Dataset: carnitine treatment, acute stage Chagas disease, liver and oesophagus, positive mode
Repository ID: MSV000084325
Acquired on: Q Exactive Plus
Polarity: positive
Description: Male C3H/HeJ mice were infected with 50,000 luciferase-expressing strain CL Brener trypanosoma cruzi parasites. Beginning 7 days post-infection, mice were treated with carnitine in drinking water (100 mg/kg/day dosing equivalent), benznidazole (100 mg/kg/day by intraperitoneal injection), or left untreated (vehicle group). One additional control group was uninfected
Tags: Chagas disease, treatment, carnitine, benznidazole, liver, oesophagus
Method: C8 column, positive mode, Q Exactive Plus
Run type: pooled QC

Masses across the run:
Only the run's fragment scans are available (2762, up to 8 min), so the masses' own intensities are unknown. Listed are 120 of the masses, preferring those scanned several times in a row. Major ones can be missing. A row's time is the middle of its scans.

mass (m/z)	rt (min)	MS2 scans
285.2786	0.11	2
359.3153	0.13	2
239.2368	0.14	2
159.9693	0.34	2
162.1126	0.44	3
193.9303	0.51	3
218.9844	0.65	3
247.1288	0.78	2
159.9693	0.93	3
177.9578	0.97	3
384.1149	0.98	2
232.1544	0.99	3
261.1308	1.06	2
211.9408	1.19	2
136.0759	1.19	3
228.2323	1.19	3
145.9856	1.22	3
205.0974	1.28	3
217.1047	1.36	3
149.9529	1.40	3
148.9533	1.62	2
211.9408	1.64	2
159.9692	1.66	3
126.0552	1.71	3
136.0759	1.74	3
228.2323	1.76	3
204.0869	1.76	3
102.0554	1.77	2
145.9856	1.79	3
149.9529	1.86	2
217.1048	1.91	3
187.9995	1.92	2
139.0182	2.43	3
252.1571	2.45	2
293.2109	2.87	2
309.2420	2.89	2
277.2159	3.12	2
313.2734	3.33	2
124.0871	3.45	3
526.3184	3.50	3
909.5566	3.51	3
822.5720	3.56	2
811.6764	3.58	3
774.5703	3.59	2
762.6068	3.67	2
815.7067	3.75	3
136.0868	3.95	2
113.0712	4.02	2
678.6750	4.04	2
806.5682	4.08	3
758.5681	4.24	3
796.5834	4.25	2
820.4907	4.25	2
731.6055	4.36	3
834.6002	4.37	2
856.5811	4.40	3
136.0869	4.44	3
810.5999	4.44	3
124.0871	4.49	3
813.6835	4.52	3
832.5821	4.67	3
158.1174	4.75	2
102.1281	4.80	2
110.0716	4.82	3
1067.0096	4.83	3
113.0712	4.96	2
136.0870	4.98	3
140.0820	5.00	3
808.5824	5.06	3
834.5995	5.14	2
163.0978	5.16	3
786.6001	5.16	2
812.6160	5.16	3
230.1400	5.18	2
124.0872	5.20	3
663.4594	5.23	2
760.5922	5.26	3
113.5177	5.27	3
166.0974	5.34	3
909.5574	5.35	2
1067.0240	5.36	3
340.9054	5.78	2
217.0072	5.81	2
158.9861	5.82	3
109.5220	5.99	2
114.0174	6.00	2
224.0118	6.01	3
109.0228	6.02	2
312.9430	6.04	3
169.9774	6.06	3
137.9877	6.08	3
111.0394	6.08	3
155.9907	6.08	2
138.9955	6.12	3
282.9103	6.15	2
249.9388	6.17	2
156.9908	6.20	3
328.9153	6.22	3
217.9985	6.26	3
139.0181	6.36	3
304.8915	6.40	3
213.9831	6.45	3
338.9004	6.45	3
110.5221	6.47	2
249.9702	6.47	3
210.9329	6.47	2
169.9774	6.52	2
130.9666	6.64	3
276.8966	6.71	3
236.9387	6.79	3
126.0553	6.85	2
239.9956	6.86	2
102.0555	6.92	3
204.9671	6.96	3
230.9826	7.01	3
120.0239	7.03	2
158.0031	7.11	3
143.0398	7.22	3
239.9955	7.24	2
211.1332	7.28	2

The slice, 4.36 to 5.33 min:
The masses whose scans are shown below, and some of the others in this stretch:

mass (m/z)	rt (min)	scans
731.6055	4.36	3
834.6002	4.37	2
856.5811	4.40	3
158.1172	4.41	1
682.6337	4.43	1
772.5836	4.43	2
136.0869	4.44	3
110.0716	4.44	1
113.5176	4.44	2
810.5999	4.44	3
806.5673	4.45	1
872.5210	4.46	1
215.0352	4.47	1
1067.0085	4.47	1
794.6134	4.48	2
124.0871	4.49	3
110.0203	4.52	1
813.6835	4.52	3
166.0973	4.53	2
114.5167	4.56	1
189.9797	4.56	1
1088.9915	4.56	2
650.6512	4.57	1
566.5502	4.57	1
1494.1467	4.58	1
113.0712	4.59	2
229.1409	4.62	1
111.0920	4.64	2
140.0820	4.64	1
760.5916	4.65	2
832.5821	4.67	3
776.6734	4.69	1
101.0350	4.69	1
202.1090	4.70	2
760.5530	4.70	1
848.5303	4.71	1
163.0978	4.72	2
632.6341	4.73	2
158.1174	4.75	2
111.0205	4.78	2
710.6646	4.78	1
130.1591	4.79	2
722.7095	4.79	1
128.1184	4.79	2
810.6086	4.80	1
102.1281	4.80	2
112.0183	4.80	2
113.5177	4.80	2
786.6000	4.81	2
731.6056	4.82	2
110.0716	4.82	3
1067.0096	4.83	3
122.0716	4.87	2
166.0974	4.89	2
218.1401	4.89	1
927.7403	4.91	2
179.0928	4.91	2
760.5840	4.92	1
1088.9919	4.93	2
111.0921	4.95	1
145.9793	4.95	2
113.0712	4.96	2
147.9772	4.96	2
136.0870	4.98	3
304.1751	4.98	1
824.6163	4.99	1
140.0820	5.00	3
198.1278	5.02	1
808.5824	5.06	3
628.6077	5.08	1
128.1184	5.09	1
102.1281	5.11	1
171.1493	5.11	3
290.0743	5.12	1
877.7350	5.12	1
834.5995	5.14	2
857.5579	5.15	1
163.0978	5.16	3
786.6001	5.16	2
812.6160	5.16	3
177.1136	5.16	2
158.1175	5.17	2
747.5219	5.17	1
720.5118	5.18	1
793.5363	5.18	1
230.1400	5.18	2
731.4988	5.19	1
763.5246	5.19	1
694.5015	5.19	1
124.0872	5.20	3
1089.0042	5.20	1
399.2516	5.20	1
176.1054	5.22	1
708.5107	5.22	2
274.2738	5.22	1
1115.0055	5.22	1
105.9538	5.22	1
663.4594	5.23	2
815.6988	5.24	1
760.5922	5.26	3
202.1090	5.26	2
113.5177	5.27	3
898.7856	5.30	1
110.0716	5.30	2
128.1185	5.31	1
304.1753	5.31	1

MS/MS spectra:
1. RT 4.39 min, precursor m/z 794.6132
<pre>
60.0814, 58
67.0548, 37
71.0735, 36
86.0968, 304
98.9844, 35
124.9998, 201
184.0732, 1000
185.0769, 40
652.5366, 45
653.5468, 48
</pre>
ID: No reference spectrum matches. No confident formula. Low-mass fragments fit 86.0968 C5H12N+, 60.0814 C3H10N+.

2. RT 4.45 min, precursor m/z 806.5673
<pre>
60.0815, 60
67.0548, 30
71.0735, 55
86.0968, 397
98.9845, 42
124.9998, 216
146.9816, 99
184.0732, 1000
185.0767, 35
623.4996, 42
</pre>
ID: Probably PC 38:6, C46H80NO8P, as [M+H]+. (p = 0.81).
Peak assignments: m/z 184.0732 C5H15NO4P+; m/z 124.9998 C2H6O4P+; m/z 98.9845 H4O4P+; m/z 86.0968 C5H12N+; m/z 60.0815 C3H10N+

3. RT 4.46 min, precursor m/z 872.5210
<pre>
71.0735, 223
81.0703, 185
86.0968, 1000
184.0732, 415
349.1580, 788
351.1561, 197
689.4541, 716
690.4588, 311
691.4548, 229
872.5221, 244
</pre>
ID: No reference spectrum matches. No confident formula. Low-mass fragments fit 86.0968 C5H12N+, 81.0703 C6H9+.

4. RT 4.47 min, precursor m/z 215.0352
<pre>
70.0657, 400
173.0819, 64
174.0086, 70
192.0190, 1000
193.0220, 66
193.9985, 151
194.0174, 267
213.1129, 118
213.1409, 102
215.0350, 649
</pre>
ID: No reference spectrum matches. No confident formula. Low-mass fragments fit 70.0657 C4H8N+.

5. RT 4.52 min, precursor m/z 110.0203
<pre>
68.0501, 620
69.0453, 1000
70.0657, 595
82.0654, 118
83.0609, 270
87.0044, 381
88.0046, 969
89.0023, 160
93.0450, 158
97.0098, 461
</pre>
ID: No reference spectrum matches. No confident formula.

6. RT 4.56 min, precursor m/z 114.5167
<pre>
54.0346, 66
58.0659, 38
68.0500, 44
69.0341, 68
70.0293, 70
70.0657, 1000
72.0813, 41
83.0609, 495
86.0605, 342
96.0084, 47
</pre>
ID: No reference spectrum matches. No confident formula.

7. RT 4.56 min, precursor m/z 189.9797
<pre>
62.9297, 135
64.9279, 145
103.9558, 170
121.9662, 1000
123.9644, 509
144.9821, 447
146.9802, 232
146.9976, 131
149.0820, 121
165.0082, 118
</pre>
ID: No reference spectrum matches. No confident formula.

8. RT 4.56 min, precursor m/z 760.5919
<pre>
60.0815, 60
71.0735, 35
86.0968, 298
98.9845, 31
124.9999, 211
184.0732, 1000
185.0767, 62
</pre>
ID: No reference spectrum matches. No confident formula. Low-mass fragments fit 86.0968 C5H12N+, 60.0815 C3H10N+.

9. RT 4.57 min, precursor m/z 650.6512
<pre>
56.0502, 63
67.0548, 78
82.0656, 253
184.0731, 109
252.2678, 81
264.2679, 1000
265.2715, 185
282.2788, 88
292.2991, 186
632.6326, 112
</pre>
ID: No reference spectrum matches. No confident formula. Low-mass fragments fit 82.0656 C5H8N+, 67.0548 C5H7+, 56.0502 C3H6N+.

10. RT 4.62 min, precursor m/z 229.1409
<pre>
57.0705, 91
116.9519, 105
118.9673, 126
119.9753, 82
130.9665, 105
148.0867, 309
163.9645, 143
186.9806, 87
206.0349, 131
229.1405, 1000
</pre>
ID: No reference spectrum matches. No confident formula. Low-mass fragments fit 148.0867 C8H10N3+, 57.0705 C4H9+.

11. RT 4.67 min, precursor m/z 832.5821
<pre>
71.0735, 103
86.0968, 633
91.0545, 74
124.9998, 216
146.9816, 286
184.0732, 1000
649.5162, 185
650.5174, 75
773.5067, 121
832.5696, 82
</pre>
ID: Best ion formula, uncertain: C46H84NNaO8P+. (p = 0.75). Class: Glycerophospholipids.
Peak assignments: m/z 773.5067 C43H75NaO8P+; m/z 146.9816 C2H5NaO4P+; m/z 91.0545 C7H7+; m/z 86.0968 C5H12N+

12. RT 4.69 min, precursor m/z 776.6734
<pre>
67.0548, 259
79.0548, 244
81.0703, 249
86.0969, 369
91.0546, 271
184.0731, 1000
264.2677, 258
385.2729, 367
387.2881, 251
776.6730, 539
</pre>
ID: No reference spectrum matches. No confident formula. Low-mass fragments fit 91.0546 C7H7+, 86.0969 C5H12N+, 81.0703 C6H9+, 79.0548 C6H7+, 67.0548 C5H7+.

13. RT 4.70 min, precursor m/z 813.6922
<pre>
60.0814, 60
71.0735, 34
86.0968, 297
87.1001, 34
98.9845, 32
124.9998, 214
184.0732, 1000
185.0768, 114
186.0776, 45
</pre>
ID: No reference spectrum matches. No confident formula. Low-mass fragments fit 86.0968 C5H12N+, 60.0814 C3H10N+.

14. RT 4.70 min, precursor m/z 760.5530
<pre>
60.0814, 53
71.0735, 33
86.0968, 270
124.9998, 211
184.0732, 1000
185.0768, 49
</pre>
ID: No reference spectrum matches. No confident formula. Low-mass fragments fit 86.0968 C5H12N+, 60.0814 C3H10N+.

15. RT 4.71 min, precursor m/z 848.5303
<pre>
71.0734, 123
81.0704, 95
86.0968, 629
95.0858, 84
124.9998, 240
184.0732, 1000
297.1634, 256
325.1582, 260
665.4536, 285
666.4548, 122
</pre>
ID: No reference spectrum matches. No confident formula. Low-mass fragments fit 95.0858 C7H11+, 86.0968 C5H12N+, 81.0704 C6H9+.

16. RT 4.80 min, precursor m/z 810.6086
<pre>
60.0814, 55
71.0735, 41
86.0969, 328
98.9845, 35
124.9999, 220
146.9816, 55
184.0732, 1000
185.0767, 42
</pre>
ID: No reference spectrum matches. No confident formula. Low-mass fragments fit 86.0969 C5H12N+, 60.0814 C3H10N+.

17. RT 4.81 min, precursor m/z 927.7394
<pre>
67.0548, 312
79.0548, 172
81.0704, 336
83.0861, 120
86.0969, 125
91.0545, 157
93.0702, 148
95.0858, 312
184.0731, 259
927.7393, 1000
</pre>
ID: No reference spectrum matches. No confident formula. Low-mass fragments fit 95.0858 C7H11+, 93.0702 C7H9+, 91.0545 C7H7+, 86.0969 C5H12N+, 83.0861 C6H11+, 81.0704 C6H9+, 79.0548 C6H7+, 67.0548 C5H7+.

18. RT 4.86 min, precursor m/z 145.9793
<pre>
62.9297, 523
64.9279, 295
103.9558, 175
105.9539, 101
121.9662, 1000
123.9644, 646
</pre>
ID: Reads as inorganic or metal-containing ion. (p = 0.80)

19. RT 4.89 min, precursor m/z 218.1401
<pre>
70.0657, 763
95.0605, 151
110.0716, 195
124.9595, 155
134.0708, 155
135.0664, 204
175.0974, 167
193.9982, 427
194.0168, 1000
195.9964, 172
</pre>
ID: Ion formula C10H20NO4+; adduct and structure open. This scan alone may not settle the call.

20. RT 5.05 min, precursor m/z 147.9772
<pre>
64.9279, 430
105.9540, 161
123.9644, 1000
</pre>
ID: Reads as inorganic or metal-containing ion. (p = 0.80)

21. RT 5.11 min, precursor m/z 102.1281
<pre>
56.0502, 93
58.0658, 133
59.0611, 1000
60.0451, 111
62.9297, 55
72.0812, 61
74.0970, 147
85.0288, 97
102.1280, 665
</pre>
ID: Ion formula C6H16N+; adduct and structure open. Some main peaks are unassigned, so the spectrum may be mixed.

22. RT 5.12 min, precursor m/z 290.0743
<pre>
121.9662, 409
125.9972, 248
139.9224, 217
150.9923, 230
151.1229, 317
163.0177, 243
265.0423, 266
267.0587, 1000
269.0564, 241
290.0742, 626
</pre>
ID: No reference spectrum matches. No confident formula.

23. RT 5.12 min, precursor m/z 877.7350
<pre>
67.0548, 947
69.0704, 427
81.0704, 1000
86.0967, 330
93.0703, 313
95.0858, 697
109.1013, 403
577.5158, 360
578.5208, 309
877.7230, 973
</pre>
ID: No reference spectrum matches. No confident formula. Low-mass fragments fit 109.1013 C8H13+, 95.0858 C7H11+, 93.0703 C7H9+, 86.0967 C5H12N+, 81.0704 C6H9+, 69.0704 C5H9+, 67.0548 C5H7+.

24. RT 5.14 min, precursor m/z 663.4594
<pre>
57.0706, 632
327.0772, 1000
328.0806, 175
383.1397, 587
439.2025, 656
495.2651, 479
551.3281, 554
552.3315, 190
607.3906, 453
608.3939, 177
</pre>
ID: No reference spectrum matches. No confident formula. Low-mass fragments fit 57.0706 C4H9+.

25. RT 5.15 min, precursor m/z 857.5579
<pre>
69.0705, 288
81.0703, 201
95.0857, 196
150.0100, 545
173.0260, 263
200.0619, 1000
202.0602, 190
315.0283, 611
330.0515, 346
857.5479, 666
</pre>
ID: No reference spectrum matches. No confident formula. Low-mass fragments fit 95.0857 C7H11+, 81.0703 C6H9+, 69.0705 C5H9+.

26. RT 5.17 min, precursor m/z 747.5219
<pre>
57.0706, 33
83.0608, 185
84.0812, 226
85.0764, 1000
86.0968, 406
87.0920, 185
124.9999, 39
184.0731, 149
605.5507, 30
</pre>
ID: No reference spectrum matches. No confident formula. Low-mass fragments fit 87.0920 C4H11N2+, 86.0968 C5H12N+, 85.0764 C4H9N2+, 84.0812 C5H10N+, 83.0608 C4H7N2+.

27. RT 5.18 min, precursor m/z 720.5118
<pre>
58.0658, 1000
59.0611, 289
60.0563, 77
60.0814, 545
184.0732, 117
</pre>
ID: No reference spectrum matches. No confident formula. Low-mass fragments fit 60.0814 C3H10N+, 59.0611 C2H7N2+, 58.0658 C3H8N+.

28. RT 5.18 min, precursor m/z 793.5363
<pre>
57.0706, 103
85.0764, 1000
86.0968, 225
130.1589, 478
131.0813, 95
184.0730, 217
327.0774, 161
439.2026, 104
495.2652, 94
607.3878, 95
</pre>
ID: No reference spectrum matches. No confident formula. Low-mass fragments fit 131.0813 C5H11N2O2+, 130.1589 C8H20N+, 86.0968 C5H12N+, 85.0764 C4H9N2+, 57.0706 C4H9+.

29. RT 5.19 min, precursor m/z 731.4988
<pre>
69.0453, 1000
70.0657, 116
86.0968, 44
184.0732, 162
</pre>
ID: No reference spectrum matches. No confident formula. Low-mass fragments fit 70.0657 C4H8N+, 69.0453 C3H5N2+.

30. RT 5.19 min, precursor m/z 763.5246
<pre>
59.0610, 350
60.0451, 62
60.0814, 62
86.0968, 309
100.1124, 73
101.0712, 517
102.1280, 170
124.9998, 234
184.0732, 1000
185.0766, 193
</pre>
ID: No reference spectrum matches. No confident formula. Low-mass fragments fit 102.1280 C6H16N+, 101.0712 C4H9N2O+, 100.1124 C6H14N+, 86.0968 C5H12N+, 60.0814 C3H10N+, 60.0451 C2H6NO+, 59.0610 C2H7N2+.

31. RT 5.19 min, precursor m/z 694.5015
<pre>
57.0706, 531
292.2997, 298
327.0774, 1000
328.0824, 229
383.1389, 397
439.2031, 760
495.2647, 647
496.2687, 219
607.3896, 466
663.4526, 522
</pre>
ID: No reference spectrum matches. No confident formula. Low-mass fragments fit 57.0706 C4H9+.

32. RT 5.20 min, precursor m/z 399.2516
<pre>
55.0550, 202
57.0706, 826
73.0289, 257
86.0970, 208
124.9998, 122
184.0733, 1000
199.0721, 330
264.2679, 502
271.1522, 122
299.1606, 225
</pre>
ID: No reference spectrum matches. No confident formula. Low-mass fragments fit 86.0970 C5H12N+, 73.0289 C3H5O2+, 57.0706 C4H9+, 55.0550 C4H7+.

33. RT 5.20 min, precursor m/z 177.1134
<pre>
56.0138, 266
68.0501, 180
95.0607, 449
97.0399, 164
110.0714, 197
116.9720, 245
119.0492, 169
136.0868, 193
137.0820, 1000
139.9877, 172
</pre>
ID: Best ion formula, uncertain: C9H13N4+. (p = 0.88).
Peak assignments: m/z 137.0820 C6H9N4+; m/z 136.0868 C7H10N3+; m/z 110.0714 C5H8N3+; m/z 95.0607 C5H7N2+; m/z 68.0501 C4H6N+

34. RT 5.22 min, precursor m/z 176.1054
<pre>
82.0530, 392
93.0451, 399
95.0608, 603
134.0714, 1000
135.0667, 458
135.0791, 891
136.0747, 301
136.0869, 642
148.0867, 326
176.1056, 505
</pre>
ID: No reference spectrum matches. No confident formula. Low-mass fragments fit 148.0867 C8H10N3+, 136.0869 C7H10N3+, 134.0714 C7H8N3+.

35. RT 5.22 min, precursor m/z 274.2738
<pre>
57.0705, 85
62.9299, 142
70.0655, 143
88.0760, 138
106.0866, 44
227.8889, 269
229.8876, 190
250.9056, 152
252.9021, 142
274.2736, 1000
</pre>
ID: Best ion formula, uncertain: C16H36NO2+.

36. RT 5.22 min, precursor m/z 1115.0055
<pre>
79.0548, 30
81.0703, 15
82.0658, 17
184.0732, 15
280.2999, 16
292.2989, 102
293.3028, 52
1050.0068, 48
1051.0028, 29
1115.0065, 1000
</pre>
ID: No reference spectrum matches. No confident formula. Low-mass fragments fit 82.0658 C5H8N+, 81.0703 C6H9+, 79.0548 C6H7+.

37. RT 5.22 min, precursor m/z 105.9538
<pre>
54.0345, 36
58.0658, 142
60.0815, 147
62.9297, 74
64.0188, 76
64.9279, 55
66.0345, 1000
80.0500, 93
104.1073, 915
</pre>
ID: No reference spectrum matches. No confident formula.

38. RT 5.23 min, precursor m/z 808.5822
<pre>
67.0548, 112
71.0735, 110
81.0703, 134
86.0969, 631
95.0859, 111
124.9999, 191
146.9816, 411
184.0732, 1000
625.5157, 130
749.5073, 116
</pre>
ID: Best ion formula, uncertain: C44H84NNaO8P+. (p = 0.52). Class: Glycerophospholipids.
Peak assignments: m/z 749.5073 C41H75NaO8P+; m/z 146.9816 C2H5NaO4P+; m/z 95.0859 C7H11+; m/z 86.0969 C5H12N+; m/z 81.0703 C6H9+; m/z 67.0548 C5H7+

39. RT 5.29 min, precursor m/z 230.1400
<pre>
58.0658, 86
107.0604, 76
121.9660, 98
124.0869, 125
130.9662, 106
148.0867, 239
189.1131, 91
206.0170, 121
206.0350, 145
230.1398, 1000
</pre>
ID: Best ion formula, uncertain: C12H16N5+. This scan alone may not settle the call. (p = 0.82).
Peak assignments: m/z 230.1398 precursor; m/z 189.1131 C10H13N4+; m/z 148.0867 C8H10N3+; m/z 124.0869 C6H10N3+; m/z 107.0604 C6H7N2+; m/z 58.0658 C3H8N+

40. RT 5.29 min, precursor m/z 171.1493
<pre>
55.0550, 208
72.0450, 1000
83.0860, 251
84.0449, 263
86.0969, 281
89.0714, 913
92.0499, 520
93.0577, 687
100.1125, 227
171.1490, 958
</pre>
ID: Likely formula C9H18N2O ([M+H]+, ion C9H19N2O+). (p = 0.88).
Structure candidates for C9H18N2O [M+H]+, most likely first: 3-Cyclohexyl-1,1-dimethylurea, CN(C)C(=O)NC1CCCCC1 0.35; none of these 0.65
Peak assignments: m/z 171.1490 precursor; m/z 100.1125 C6H14N+; m/z 93.0577 C6H7N+•; m/z 92.0499 C6H6N+; m/z 89.0714 C3H9N2O+; m/z 86.0969 C5H12N+; m/z 84.0449 C4H6NO+; m/z 83.0860 C6H11+; m/z 72.0450 C3H6NO+; m/z 55.0550 C4H7+

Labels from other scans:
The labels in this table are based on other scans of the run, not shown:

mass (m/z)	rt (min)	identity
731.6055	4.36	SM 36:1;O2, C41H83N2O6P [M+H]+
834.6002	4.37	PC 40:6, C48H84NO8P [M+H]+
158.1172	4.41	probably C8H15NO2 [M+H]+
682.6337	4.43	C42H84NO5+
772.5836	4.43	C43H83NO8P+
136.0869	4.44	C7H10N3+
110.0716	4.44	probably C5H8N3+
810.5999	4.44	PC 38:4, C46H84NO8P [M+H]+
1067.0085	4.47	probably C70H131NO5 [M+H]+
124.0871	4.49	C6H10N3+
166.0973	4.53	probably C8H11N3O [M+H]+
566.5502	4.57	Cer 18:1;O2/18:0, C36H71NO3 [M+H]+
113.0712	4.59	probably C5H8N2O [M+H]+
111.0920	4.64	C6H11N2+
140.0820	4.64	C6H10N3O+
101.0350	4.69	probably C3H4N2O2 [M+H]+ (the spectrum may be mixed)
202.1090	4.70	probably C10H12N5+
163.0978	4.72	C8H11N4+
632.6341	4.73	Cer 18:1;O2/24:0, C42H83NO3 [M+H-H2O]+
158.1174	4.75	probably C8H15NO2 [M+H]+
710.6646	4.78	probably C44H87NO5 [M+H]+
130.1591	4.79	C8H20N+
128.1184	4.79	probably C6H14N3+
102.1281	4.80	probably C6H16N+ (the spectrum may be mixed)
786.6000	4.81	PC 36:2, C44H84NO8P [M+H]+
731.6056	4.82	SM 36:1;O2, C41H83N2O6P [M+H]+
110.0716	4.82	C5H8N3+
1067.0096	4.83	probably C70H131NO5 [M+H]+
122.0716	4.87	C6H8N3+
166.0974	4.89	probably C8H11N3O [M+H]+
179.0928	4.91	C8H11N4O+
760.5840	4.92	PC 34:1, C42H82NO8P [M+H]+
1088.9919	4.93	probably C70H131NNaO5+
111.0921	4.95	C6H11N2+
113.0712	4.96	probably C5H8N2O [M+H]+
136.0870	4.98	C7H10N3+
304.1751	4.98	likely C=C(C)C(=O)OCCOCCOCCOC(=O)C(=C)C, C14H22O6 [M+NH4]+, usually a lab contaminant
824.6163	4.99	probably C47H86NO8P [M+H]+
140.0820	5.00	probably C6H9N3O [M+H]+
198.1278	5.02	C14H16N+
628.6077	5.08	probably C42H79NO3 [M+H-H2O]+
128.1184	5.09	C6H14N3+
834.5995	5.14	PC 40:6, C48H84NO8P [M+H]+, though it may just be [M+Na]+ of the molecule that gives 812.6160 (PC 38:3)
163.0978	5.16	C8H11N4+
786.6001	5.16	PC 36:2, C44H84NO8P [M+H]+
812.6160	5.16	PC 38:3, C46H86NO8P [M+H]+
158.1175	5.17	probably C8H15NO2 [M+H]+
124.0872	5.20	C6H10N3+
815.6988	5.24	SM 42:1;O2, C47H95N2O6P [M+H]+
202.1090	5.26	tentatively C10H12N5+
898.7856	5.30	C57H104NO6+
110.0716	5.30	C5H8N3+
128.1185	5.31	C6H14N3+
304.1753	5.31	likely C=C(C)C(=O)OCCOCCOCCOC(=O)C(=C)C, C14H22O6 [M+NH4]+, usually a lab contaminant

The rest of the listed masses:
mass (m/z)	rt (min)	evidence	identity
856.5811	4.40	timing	probably [M+Na]+ of the molecule that gives 834.6002 (PC 40:6)
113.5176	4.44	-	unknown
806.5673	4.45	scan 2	likely PC 38:6, C46H80NO8P [M+H]+
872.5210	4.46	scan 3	unknown
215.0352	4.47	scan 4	unknown
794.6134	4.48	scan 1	unknown
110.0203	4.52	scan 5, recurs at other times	unknown (perhaps background, or a peak's tail)
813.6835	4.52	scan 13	unknown
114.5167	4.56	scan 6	unknown
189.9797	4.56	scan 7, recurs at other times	unknown (perhaps background, or a peak's tail)
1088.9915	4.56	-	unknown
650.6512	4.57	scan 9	unknown
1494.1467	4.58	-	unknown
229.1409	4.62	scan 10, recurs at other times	unknown (perhaps background, or a peak's tail)
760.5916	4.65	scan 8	unknown
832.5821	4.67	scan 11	tentatively C46H84NNaO8P+
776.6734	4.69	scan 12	unknown
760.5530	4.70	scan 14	unknown
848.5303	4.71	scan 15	unknown
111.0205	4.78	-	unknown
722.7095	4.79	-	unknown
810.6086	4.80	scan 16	unknown
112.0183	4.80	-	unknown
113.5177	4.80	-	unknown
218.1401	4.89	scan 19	probably C10H20NO4+
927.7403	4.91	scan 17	unknown
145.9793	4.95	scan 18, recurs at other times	probably an inorganic or metal-containing ion (perhaps background, or a peak's tail)
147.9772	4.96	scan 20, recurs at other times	probably an inorganic or metal-containing ion (perhaps background, or a peak's tail)
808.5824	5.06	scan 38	tentatively C44H84NNaO8P+
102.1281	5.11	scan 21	probably C6H16N+ (the spectrum may be mixed)
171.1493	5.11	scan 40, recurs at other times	probably C9H18N2O [M+H]+ (perhaps background, or a peak's tail)
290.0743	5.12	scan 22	unknown
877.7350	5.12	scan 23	unknown
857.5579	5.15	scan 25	unknown
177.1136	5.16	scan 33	tentatively C9H13N4+
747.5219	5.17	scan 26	unknown
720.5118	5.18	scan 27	unknown
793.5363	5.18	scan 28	unknown
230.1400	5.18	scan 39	tentatively C12H16N5+
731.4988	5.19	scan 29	unknown
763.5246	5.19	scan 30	unknown
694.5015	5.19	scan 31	unknown
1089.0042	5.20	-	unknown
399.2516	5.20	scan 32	unknown
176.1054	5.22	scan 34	unknown
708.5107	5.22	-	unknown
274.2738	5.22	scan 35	tentatively C16H36NO2+
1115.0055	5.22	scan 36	unknown
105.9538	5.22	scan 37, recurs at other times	unknown (perhaps background, or a peak's tail)
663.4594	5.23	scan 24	unknown
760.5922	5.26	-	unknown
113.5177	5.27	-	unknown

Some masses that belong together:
- At 4.37 min, 2 masses probably come from one molecule, PC 40:6 (C48H84NO8P): 834.6002 [M+H]+ and 856.5811 [M+Na]+.